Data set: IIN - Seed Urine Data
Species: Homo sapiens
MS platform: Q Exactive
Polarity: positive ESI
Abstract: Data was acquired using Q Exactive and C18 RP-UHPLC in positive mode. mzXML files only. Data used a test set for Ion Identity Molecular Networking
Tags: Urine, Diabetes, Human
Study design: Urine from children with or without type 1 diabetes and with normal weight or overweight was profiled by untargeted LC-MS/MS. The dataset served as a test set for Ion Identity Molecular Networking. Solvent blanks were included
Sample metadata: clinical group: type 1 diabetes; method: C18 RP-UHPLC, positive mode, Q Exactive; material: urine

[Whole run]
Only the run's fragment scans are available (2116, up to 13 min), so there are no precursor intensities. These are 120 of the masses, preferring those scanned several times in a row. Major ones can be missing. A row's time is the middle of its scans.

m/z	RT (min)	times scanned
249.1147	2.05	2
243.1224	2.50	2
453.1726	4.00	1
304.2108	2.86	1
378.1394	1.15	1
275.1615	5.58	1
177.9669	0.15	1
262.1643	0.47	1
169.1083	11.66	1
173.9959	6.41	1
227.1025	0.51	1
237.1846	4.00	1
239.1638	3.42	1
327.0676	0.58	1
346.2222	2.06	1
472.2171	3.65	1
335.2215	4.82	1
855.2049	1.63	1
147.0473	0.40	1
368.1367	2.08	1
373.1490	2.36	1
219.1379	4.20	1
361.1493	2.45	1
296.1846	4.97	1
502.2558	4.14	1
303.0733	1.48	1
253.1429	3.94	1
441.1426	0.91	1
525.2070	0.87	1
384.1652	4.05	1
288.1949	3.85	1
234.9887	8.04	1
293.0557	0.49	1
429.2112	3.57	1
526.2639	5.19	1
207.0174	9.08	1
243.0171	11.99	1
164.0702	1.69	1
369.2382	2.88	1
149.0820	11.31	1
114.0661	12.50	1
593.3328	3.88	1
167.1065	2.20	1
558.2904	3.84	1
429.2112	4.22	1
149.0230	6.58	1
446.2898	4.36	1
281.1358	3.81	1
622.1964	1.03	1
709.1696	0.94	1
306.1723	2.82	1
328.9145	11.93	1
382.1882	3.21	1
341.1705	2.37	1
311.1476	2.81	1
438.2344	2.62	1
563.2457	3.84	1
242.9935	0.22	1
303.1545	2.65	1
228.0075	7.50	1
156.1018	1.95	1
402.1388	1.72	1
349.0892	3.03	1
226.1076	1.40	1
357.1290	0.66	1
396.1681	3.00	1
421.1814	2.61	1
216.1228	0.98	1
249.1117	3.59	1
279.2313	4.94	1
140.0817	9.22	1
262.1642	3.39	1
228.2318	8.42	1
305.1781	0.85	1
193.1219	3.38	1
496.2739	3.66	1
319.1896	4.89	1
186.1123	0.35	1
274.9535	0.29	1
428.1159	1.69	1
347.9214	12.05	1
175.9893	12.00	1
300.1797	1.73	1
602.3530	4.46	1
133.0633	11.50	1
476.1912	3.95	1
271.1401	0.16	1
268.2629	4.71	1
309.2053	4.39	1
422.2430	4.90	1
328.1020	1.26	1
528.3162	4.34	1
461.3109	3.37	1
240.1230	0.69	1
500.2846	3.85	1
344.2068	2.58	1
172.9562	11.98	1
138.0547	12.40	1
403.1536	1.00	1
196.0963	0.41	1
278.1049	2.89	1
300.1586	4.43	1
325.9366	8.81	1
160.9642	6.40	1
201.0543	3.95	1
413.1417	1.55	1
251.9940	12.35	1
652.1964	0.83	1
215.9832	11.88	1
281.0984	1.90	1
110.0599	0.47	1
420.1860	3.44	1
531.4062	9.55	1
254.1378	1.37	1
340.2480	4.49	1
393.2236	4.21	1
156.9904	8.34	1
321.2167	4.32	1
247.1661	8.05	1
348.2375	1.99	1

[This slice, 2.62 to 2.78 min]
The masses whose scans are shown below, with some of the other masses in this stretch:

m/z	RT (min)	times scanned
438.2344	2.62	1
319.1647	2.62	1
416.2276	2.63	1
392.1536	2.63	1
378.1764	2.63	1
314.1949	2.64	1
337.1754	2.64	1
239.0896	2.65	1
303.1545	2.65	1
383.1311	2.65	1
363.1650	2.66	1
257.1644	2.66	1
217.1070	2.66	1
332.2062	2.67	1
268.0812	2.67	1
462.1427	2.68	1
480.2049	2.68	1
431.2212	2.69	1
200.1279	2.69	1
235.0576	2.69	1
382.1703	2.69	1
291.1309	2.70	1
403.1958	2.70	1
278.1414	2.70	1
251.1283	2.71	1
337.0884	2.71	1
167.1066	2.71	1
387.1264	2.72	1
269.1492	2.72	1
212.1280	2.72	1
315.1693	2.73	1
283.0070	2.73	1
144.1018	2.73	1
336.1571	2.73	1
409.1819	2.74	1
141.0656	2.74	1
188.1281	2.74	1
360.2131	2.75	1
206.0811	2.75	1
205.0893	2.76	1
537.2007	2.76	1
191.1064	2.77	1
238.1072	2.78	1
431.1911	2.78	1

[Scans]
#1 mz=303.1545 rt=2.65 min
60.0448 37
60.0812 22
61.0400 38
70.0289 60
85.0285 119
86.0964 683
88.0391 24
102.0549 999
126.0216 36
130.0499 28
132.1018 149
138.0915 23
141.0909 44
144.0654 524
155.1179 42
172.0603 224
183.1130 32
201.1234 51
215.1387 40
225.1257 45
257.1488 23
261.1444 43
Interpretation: C13H23N2O6+; most likely C13H22N2O6 as [M+H]+. No structure assigned.
Peaks: 261.1444 = C11H21N2O5+ loss of C2H2O | 201.1234 = C9H17N2O3+ | 172.0603 = C7H10NO4+ | 155.1179 = C8H15N2O+ | 144.0654 = C6H10NO3+ | 141.0909 = C8H13O2+ | 132.1018 = C6H14NO2+ | 102.0549 = C4H8NO2+ | 86.0964 = C5H12N+ | 85.0285 = C4H5O2+ | 70.0289 = C3H4NO+

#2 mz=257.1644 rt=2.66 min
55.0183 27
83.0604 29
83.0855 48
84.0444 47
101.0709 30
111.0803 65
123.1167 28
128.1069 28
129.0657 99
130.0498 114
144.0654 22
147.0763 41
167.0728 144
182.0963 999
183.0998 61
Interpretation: [M+H]+ of C16H20N2O; a weak lead is N-methyl-2-(1-phenyl-1-pyridin-2-ylethoxy)ethanamine, CNCCOC(C)(c1ccccc1)c1ccccn1 or something close to it.
Peaks: 182.0963 = C13H12N+ loss of C3H9NO | 167.0728 = C12H9N+• | 111.0803 = C7H11O+ | 84.0444 = C4H6NO+ | 83.0855 = C6H11+
Structure candidates for C16H20N2O [M+H]+, most likely first: N-methyl-2-(1-phenyl-1-pyridin-2-ylethoxy)ethanamine, CNCCOC(C)(c1ccccc1)c1ccccn1, p=30% | CC(OCCCN)(c1ccccc1)c1ccccn1 (in silico), p=3% | something else, p=67%

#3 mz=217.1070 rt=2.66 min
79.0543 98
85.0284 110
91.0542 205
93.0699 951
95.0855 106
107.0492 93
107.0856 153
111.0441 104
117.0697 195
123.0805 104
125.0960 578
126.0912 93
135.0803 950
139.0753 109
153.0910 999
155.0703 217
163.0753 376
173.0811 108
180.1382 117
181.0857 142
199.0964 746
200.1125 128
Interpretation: C10H17O5+; most likely C10H16O5 as [M+H]+. No structure assigned.
Peaks: 199.0964 = C10H15O4+ loss of H2O | 181.0857 = C10H13O3+ loss of 2 H2O | 173.0811 = C8H13O4+ loss of C2H4O | 163.0753 = C10H11O2+ loss of 3 H2O | 155.0703 = C8H11O3+ loss of C2H6O2 | 153.0910 = C9H13O2+ loss of CH2O2 + H2O | 139.0753 = C8H11O2+ loss of C2H6O3 | 135.0803 = C9H11O+ | 125.0960 = C8H13O+ loss of C2H4O4 | 123.0805 = C8H11O+ loss of C2H6O4 | 117.0697 = C9H9+ | 111.0441 = C6H7O2+ | 107.0856 = C8H11+ | 107.0492 = C7H7O+ | 95.0855 = C7H11+ | 93.0699 = C7H9+ | 91.0542 = C7H7+ | 85.0284 = C4H5O2+ | 79.0543 = C6H7+

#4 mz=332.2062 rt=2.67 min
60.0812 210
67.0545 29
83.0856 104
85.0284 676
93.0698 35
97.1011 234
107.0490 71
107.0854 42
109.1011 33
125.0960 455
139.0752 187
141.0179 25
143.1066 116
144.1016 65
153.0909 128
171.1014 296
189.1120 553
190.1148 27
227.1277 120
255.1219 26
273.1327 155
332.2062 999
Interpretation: [M+H]+ of CAR 9:1;O2, C16H29NO6 (rule-based lipid annotation).
Peaks: 332.2062 = C16H30NO6+ (precursor) | 273.1327 = C13H21O6+ loss of C3H9N | 227.1277 = C12H19O4+ | 189.1120 = C9H17O4+ | 171.1014 = C9H15O3+ | 153.0909 = C9H13O2+ | 144.1016 = C7H14NO2+ | 143.1066 = C8H15O2+ | 139.0752 = C8H11O2+ | 125.0960 = C8H13O+ | 109.1011 = C8H13+ | 107.0854 = C8H11+ | 107.0490 = C7H7O+ | 97.1011 = C7H13+ | 93.0698 = C7H9+ | 85.0284 = C4H5O2+ | 83.0856 = C6H11+ | 67.0545 = C5H7+ | 60.0812 = C3H10N+

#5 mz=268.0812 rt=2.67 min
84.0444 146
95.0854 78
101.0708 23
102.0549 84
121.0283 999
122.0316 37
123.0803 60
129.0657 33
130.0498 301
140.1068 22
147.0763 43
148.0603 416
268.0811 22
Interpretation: C12H14NO6+; most likely C12H13NO6 as [M+H]+. No structure assigned.
Peaks: 268.0811 = C12H14NO6+ (precursor) | 148.0603 = C5H10NO4+ | 130.0498 = C5H8NO3+ | 123.0803 = C8H11O+ | 121.0283 = C7H5O2+ | 102.0549 = C4H8NO2+ | 95.0854 = C7H11+ | 84.0444 = C4H6NO+
Structure candidates for C12H13NO6 [M+H]+, most likely first: 2-[(2-hydroxybenzoyl)amino]pentanedioic acid, O=C(O)CCC(NC(=O)c1ccccc1O)C(=O)O, p=28% | 2-[(4-hydroxybenzoyl)amino]pentanedioic acid, O=C(O)CCC(NC(=O)c1ccc(O)cc1)C(=O)O, p=7% | something else, p=65%

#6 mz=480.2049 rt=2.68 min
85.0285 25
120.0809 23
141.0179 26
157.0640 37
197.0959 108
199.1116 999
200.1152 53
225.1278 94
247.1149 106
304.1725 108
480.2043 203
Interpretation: Neutral losses: C6H8O6 to 304.1725. Candidate ion formulas, none certain: C24H34NO7S+ 0.37. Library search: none.

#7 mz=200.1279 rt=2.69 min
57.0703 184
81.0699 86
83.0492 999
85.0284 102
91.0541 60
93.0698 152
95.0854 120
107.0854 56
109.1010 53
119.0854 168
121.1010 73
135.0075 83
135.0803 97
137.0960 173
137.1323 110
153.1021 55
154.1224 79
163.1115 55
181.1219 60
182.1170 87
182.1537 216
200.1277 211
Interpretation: Ion formula C10H18NO3+; adduct and structure open.
Peaks: 200.1277 = C10H18NO3+ (precursor) | 182.1170 = C10H16NO2+ loss of H2O | 154.1224 = C9H16NO+ loss of CH2O2 | 137.0960 = C9H13O+ loss of CH5NO2 | 135.0803 = C9H11O+ | 121.1010 = C9H13+ loss of CH5NO3 | 119.0854 = C9H11+ | 109.1010 = C8H13+ loss of C2H5NO3 | 107.0854 = C8H11+ loss of C2H7NO3 | 95.0854 = C7H11+ | 93.0698 = C7H9+ | 91.0541 = C7H7+ | 85.0284 = C4H5O2+ | 83.0492 = C5H7O+ | 81.0699 = C6H9+ | 57.0703 = C4H9+

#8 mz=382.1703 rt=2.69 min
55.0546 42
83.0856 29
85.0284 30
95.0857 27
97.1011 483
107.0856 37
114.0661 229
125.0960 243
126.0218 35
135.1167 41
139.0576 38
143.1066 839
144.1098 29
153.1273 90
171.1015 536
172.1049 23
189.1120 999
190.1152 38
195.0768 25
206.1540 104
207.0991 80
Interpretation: C15H28NO10+; most likely C15H24O10 as [M+NH4]+. No structure assigned.
Peaks: 206.1540 = C13H20NO+ | 189.1120 = C9H17O4+ | 171.1015 = C9H15O3+ | 153.1273 = C10H17O+ | 143.1066 = C8H15O2+ | 135.1167 = C10H15+ | 125.0960 = C8H13O+ | 97.1011 = C7H13+ | 55.0546 = C4H7+

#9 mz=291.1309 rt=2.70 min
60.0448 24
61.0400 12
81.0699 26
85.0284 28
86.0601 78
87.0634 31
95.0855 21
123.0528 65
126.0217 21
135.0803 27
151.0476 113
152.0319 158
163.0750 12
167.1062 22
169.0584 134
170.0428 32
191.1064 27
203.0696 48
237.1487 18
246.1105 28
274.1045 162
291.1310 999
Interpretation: C13H20N2NaO4+; most likely C13H20N2O4 as [M+Na]+. No structure assigned.
Peaks: 291.1310 = C13H20N2NaO4+ (precursor) | 274.1045 = C13H17NNaO4+ loss of NH3 | 246.1105 = C12H17NNaO3+ loss of CH3NO | 203.0696 = C12H11O3+ | 191.1064 = C12H15O2+ | 170.0428 = C5H9NNaO4+ | 169.0584 = C5H10N2NaO3+ | 167.1062 = C10H15O2+ | 163.0750 = C10H11O2+ | 152.0319 = C5H7NNaO3+ | 151.0476 = C5H8N2NaO2+ | 135.0803 = C9H11O+ | 123.0528 = C4H8N2NaO+ | 95.0855 = C7H11+ | 86.0601 = C4H8NO+ | 85.0284 = C4H5O2+ | 81.0699 = C6H9+ | 60.0448 = C2H6NO+

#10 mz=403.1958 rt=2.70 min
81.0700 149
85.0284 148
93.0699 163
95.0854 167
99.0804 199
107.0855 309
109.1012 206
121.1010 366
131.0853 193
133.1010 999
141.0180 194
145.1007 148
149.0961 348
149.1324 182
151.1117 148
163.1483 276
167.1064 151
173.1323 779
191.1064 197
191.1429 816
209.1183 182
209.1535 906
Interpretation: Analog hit: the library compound | CC(=O)CCC1=C(C)C(OC2OC(CO)C(O)C(O)C2O)C(O)CC1(C)C | [M+H]+ | delta +13.9793 | +O -H2. 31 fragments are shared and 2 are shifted. So [M+H]+ of C19H30O9. The scaffold is a hypothesis.
Peaks: 209.1535 = C13H21O2+ | 191.1429 = C13H19O+ | 173.1323 = C13H17+ | 163.1483 = C12H19+ | 151.1117 = C10H15O+ | 149.1324 = C11H17+ | 149.0961 = C10H13O+ | 141.0180 = C6H5O4+ | 133.1010 = C10H13+ | 131.0853 = C10H11+ | 121.1010 = C9H13+ | 109.1012 = C8H13+ | 107.0855 = C8H11+ | 99.0804 = C6H11O+ | 95.0854 = C7H11+ | 93.0699 = C7H9+ | 85.0284 = C4H5O2+ | 81.0700 = C6H9+

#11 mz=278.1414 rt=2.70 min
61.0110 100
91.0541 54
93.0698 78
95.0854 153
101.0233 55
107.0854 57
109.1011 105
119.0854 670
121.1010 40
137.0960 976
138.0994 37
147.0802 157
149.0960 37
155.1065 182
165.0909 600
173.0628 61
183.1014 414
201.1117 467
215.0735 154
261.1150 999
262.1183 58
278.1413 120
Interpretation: Ion formula C12H24NO4S+; adduct and structure open.
Peaks: 278.1413 = C12H24NO4S+ (precursor) | 261.1150 = C12H21O4S+ loss of NH3 | 215.0735 = C10H15O3S+ | 201.1117 = C10H17O4+ loss of C2H7NS | 183.1014 = C10H15O3+ | 173.0628 = C8H13O2S+ | 165.0909 = C10H13O2+ | 155.1065 = C9H15O2+ | 147.0802 = C10H11O+ | 137.0960 = C9H13O+ | 121.1010 = C9H13+ | 119.0854 = C9H11+ | 109.1011 = C8H13+ | 107.0854 = C8H11+ | 101.0233 = C4H5O3+ | 95.0854 = C7H11+ | 93.0698 = C7H9+ | 91.0541 = C7H7+ | 61.0110 = C2H5S+

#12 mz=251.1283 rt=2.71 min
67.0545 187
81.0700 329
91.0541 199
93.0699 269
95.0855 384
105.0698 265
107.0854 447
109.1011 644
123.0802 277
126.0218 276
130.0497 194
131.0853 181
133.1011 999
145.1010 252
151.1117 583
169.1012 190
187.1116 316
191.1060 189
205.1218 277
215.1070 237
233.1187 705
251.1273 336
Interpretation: Ion formula C14H19O4+; adduct and structure open.
Peaks: 251.1273 = C14H19O4+ (precursor) | 215.1070 = C14H15O2+ loss of 2 H2O | 205.1218 = C13H17O2+ loss of CH2O2 | 191.1060 = C12H15O2+ loss of C2H4O2 | 187.1116 = C13H15O+ loss of CH2O2 + H2O | 169.1012 = C13H13+ | 151.1117 = C10H15O+ | 145.1010 = C11H13+ | 133.1011 = C10H13+ | 131.0853 = C10H11+ | 123.0802 = C8H11O+ | 109.1011 = C8H13+ | 107.0854 = C8H11+ | 105.0698 = C8H9+ | 95.0855 = C7H11+ | 93.0699 = C7H9+ | 91.0541 = C7H7+ | 81.0700 = C6H9+ | 67.0545 = C5H7+

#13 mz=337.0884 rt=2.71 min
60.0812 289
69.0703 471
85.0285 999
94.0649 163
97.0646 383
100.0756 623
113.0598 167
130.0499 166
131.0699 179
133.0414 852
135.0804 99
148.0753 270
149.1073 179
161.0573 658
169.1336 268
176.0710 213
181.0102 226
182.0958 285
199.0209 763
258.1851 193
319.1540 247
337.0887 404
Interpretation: Ion formula probably C14H18NaO8+. The call may need more than this one scan.
Peaks: 337.0887 = C14H18NaO8+ (precursor) | 199.0209 = C6H8NaO6+ | 181.0102 = C6H6NaO5+ | 161.0573 = C8H10NaO2+ | 135.0804 = C9H11O+ | 131.0699 = C6H11O3+ | 113.0598 = C6H9O2+ | 97.0646 = C6H9O+ | 85.0285 = C4H5O2+ | 69.0703 = C5H9+

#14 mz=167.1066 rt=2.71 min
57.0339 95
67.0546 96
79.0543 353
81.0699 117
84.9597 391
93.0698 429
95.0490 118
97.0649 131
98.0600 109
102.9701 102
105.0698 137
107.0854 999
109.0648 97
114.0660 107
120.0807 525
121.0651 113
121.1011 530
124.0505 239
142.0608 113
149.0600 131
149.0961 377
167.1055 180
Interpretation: Neutral losses: H2O to 149.0961, CH2O2 to 121.1011, C2H6O to 121.0651, C2H4O2 to 107.0854. Small ions: 149.0961 C10H13O+, 124.0505 C5H6N3O+, 121.1011 C9H13+, 121.0651 C8H9O+, 120.0807 C8H10N+, 114.0660 C4H8N3O+, 109.0648 C7H9O+, 107.0854 C8H11+, 105.0698 C8H9+, 98.0600 C5H8NO+, 97.0649 C6H9O+, 95.0490 C6H7O+, 93.0698 C7H9+, 81.0699 C6H9+, 79.0543 C6H7+, 67.0546 C5H7+, 57.0339 C3H5O+. Commonly read as 120.0807 (phenylalanine immonium), though other structures fit. Formula: undetermined. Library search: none.

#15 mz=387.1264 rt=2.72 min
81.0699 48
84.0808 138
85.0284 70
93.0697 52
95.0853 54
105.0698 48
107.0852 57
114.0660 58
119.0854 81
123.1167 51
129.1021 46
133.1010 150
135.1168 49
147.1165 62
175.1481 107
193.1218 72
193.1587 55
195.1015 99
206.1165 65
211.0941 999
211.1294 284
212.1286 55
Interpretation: Appears at about the same time as scan 8, and the two masses fit one molecule, C15H24O10, as [M+NH4]+ there and [M+Na]+ here. Without that clue: Neutral losses: C6H8O6 to 211.0941. Small ions: 147.1165 C11H15+, 133.1010 C10H13+, 123.1167 C9H15+, 119.0854 C9H11+, 114.0660 C4H8N3O+, 107.0852 C8H11+, 95.0853 C7H11+, 93.0697 C7H9+, 85.0284 C4H5O2+, 84.0808 C5H10N+. Formula: undetermined. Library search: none.

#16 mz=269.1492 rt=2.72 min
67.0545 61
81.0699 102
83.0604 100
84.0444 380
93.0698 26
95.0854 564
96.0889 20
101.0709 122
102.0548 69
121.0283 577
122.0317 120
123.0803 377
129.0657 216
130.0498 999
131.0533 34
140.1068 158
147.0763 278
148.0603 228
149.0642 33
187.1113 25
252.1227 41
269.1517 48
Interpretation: Comes out with scan 9, and the two masses fit one molecule, C13H20N2O4, as [M+Na]+ there and [M+H]+ here. So this ion is probably C13H21N2O4+.
Peaks: 269.1517 = C13H21N2O4+ (precursor) | 252.1227 = C13H18NO4+ loss of NH3 | 148.0603 = C5H10NO4+ | 147.0763 = C5H11N2O3+ | 140.1068 = C8H14NO+ | 130.0498 = C5H8NO3+ | 129.0657 = C5H9N2O2+ | 123.0803 = C8H11O+ | 121.0283 = C7H5O2+ | 102.0548 = C4H8NO2+ | 101.0709 = C4H9N2O+ | 95.0854 = C7H11+ | 84.0444 = C4H6NO+ | 83.0604 = C4H7N2+ | 81.0699 = C6H9+ | 67.0545 = C5H7+

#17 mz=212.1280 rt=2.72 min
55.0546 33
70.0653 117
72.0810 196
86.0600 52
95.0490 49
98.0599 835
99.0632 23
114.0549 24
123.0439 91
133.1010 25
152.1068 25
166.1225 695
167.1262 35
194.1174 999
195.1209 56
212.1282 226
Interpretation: C11H18NO3+; most likely C11H17NO3 as [M+H]+. No structure assigned.
Peaks: 212.1282 = C11H18NO3+ (precursor) | 194.1174 = C11H16NO2+ loss of H2O | 166.1225 = C10H16NO+ loss of CH2O2 | 123.0439 = C7H7O2+ loss of C4H11NO | 98.0599 = C5H8NO+ | 95.0490 = C6H7O+ | 86.0600 = C4H8NO+ | 72.0810 = C4H10N+ | 70.0653 = C4H8N+

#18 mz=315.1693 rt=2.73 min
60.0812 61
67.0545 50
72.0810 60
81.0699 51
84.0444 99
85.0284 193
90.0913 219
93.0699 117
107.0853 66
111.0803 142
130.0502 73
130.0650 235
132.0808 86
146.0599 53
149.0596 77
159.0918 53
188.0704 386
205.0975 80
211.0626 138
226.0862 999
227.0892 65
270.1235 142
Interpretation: C18H23N2O3+; most likely C18H22N2O3 as [M+H]+. No structure assigned.
Peaks: 270.1235 = C17H18O3+• | 226.0862 = C14H12NO2+ loss of C4H11NO | 211.0626 = C13H9NO2+• | 205.0975 = C11H13N2O2+ | 188.0704 = C11H10NO2+ | 159.0918 = C10H11N2+ | 149.0596 = C9H9O2+ | 146.0599 = C9H8NO+ | 132.0808 = C9H10N+ | 130.0650 = C9H8N+ | 130.0502 = C5H8NO3+ | 111.0803 = C7H11O+ | 107.0853 = C8H11+ | 93.0699 = C7H9+ | 90.0913 = C4H12NO+ | 85.0284 = C4H5O2+ | 84.0444 = C4H6NO+ | 81.0699 = C6H9+ | 72.0810 = C4H10N+ | 67.0545 = C5H7+ | 60.0812 = C3H10N+

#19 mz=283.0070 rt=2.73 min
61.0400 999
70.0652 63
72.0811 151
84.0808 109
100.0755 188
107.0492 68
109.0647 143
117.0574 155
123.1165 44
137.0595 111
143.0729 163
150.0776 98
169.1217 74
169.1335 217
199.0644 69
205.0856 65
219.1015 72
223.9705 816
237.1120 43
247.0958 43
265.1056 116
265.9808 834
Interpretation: C11H12BrN2O2+; most likely C11H11BrN2O2 as [M+H]+. No structure assigned.
Peaks: 265.9808 = C11H9BrNO2+ loss of NH3 | 223.9705 = C9H7BrNO+ loss of C2H5NO | 143.0729 = C10H9N+• | 137.0595 = C8H9O2+ | 117.0574 = C8H7N+• | 109.0647 = C7H9O+ | 107.0492 = C7H7O+ | 100.0755 = C5H10NO+ | 84.0808 = C5H10N+ | 70.0652 = C4H8N+
Structure candidates for C11H11BrN2O2 [M+H]+, most likely first: 5-Bromo-tryptophan, NC(Cc1c[nH]c2ccc(Br)cc12)C(=O)O, p=26% | 2-amino-3-(6-bromo-1H-indol-3-yl)propanoic acid, NC(Cc1c[nH]c2cc(Br)ccc12)C(=O)O, p=5% | something else, p=69%

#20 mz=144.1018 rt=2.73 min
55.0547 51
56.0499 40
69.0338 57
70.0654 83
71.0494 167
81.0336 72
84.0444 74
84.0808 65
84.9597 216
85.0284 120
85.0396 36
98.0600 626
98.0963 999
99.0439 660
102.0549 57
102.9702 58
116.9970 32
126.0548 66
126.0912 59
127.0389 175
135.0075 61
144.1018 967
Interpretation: Ion formula C7H14NO2+; adduct and structure open. May be an in-source fragment.
Peaks: 144.1018 = C7H14NO2+ (precursor) | 126.0912 = C7H12NO+ loss of H2O | 102.0549 = C4H8NO2+ loss of C3H6 | 99.0439 = C5H7O2+ loss of C2H7N | 98.0963 = C6H12N+ loss of CH2O2 | 98.0600 = C5H8NO+ loss of C2H6O | 85.0284 = C4H5O2+ loss of C3H9N | 84.0808 = C5H10N+ loss of C2H4O2 | 84.0444 = C4H6NO+ loss of C3H8O | 81.0336 = C5H5O+ | 71.0494 = C4H7O+ loss of C3H7NO | 70.0654 = C4H8N+ loss of C3H6O2 | 69.0338 = C4H5O+ loss of C3H9NO | 55.0547 = C4H7+ loss of C3H7NO2

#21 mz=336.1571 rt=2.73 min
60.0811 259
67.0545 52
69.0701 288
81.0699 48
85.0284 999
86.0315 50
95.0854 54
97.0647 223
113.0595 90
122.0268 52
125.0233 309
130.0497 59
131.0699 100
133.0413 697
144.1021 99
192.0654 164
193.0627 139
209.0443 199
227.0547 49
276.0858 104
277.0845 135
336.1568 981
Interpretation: Neutral losses: C3H9N to 277.0845. Small ions: 144.1021 C7H14NO2+, 130.0497 C5H8NO3+, 125.0233 C6H5O3+, 97.0647 C6H9O+, 95.0854 C7H11+, 85.0284 C4H5O2+, 69.0701 C5H9+, 67.0545 C5H7+, 60.0811 C3H10N+. Commonly read as 85.0284 (the acylcarnitine marker), though other structures fit. Candidate ion formulas, none certain: C14H27NO6P+ 0.43. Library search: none.

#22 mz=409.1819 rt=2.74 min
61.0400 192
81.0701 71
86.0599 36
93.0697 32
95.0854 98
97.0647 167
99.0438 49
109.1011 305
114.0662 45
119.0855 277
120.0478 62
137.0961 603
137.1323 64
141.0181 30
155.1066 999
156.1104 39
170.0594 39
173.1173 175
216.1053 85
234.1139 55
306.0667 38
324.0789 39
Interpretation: Ion formula probably C19H30NaO8+. Another ion of the same compound would help confirm this.
Peaks: 173.1173 = C9H17O3+ | 155.1066 = C9H15O2+ | 137.1323 = C10H17+ | 137.0961 = C9H13O+ | 119.0855 = C9H11+ | 109.1011 = C8H13+ | 99.0438 = C5H7O2+ | 97.0647 = C6H9O+ | 95.0854 = C7H11+ | 81.0701 = C6H9+

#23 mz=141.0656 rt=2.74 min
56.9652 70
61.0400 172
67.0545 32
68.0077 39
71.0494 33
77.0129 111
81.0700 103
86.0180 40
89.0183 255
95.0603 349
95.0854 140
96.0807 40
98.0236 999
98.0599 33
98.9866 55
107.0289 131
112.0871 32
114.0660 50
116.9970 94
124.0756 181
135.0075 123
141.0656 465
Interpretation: C6H9N2O2+; most likely C6H8N2O2 as [M+H]+. No structure assigned.
Peaks: 141.0656 = C6H9N2O2+ (precursor) | 98.0236 = C4H4NO2+ loss of C2H5N | 95.0603 = C5H7N2+ loss of CH2O2 | 77.0129 = C4HN2+

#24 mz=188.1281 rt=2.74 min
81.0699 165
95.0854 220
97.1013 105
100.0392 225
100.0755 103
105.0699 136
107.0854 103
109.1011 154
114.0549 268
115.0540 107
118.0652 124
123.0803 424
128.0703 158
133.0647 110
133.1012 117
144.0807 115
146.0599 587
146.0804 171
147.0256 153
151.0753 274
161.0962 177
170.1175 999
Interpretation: C9H18NO3+; most likely C9H17NO3 as [M+H]+. No structure assigned.
Peaks: 170.1175 = C9H16NO2+ loss of H2O | 146.0804 = C6H12NO3+ loss of C3H6 | 128.0703 = C6H10NO2+ loss of C3H8O | 123.0803 = C8H11O+ | 118.0652 = C8H8N+ | 114.0549 = C5H8NO2+ loss of C4H10O | 109.1011 = C8H13+ loss of CH5NO3 | 107.0854 = C8H11+ | 105.0699 = C8H9+ | 100.0755 = C5H10NO+ loss of C4H8O2 | 100.0392 = C4H6NO2+ loss of C5H12O | 97.1013 = C7H13+ loss of C2H5NO3 | 95.0854 = C7H11+ loss of C2H7NO3 | 81.0699 = C6H9+

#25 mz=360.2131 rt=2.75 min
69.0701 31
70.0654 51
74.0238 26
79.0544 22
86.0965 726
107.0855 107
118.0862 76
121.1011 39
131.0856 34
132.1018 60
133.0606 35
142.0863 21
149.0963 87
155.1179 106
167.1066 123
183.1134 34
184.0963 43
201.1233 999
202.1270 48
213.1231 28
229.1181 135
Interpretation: [M+H]+ of C16H29N3O6; a weak lead is Asp-Ile-Ile, CCC(C)C(NC(=O)C(NC(=O)C(N)CC(=O)O)C(C)CC)C(=O)O or something close to it.
Peaks: 229.1181 = C10H17N2O4+ | 201.1233 = C9H17N2O3+ | 184.0963 = C9H14NO3+ | 167.1066 = C10H15O2+ | 155.1179 = C8H15N2O+ | 149.0963 = C10H13O+ | 132.1018 = C6H14NO2+ | 118.0862 = C5H12NO2+ | 107.0855 = C8H11+ | 86.0965 = C5H12N+ | 70.0654 = C4H8N+

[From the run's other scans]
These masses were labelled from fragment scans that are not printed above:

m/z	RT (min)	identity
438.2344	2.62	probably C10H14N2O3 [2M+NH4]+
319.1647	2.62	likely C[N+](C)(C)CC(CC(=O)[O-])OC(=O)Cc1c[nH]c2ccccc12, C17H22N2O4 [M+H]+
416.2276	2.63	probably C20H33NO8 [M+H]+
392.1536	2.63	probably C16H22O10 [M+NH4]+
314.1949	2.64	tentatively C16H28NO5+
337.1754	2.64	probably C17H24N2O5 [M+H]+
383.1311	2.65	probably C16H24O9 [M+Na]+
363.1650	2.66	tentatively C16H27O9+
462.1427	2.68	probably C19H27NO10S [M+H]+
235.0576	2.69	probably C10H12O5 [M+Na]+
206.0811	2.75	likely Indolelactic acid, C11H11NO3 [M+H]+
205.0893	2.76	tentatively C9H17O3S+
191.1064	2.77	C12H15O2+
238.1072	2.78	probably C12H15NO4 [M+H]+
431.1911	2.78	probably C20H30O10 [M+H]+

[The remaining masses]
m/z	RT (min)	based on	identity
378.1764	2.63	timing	probably [M+NH4]+ of the molecule that gives 383.1311 (C16H24O9)
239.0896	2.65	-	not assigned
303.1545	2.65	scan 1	probably C13H22N2O6 [M+H]+
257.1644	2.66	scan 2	tentatively N-methyl-2-(1-phenyl-1-pyridin-2-ylethoxy)ethanamine or an isomer, C16H20N2O [M+H]+
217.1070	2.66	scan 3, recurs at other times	probably C10H16O5 [M+H]+ (perhaps background, or a peak's tail)
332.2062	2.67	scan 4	CAR 9:1;O2, C16H29NO6 [M+H]+
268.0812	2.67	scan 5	probably C12H13NO6 [M+H]+
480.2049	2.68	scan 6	not assigned
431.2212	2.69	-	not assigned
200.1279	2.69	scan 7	C10H18NO3+
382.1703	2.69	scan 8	probably C15H24O10 [M+NH4]+
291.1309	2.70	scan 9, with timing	probably [M+Na]+ of the molecule that gives 269.1492 (C13H20N2O4)
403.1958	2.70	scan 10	probably C19H30O9 [M+H]+
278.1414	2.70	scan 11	C12H24NO4S+
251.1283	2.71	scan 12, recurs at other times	C14H19O4+ (perhaps background, or a peak's tail)
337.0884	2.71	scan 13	tentatively C14H18NaO8+
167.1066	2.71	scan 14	not assigned
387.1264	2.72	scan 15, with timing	probably [M+Na]+ of the molecule that gives 382.1703 (C15H24O10)
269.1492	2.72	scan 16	probably C13H20N2O4 [M+H]+
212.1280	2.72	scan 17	probably C11H17NO3 [M+H]+
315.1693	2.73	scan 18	probably C18H22N2O3 [M+H]+
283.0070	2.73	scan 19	probably C11H11BrN2O2 [M+H]+
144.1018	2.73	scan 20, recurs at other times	C7H14NO2+ (perhaps background, or a peak's tail)
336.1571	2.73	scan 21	not assigned
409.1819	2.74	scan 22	tentatively C19H30NaO8+
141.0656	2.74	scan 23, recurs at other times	probably C6H8N2O2 [M+H]+ (perhaps background, or a peak's tail)
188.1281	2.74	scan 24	probably C9H17NO3 [M+H]+
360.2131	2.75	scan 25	tentatively Asp-Ile-Ile or an isomer, C16H29N3O6 [M+H]+
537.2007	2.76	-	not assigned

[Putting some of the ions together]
- At 2.65 min, 2 masses probably come from one molecule, C16H24O9: 383.1311 [M+Na]+ and 378.1764 [M+NH4]+.
- At 2.69 min, 2 masses probably come from one molecule, C15H24O10: 382.1703 [M+NH4]+ and 387.1264 [M+Na]+.
- At 2.72 min, 2 masses probably come from one molecule, C13H20N2O4: 269.1492 [M+H]+ and 291.1309 [M+Na]+.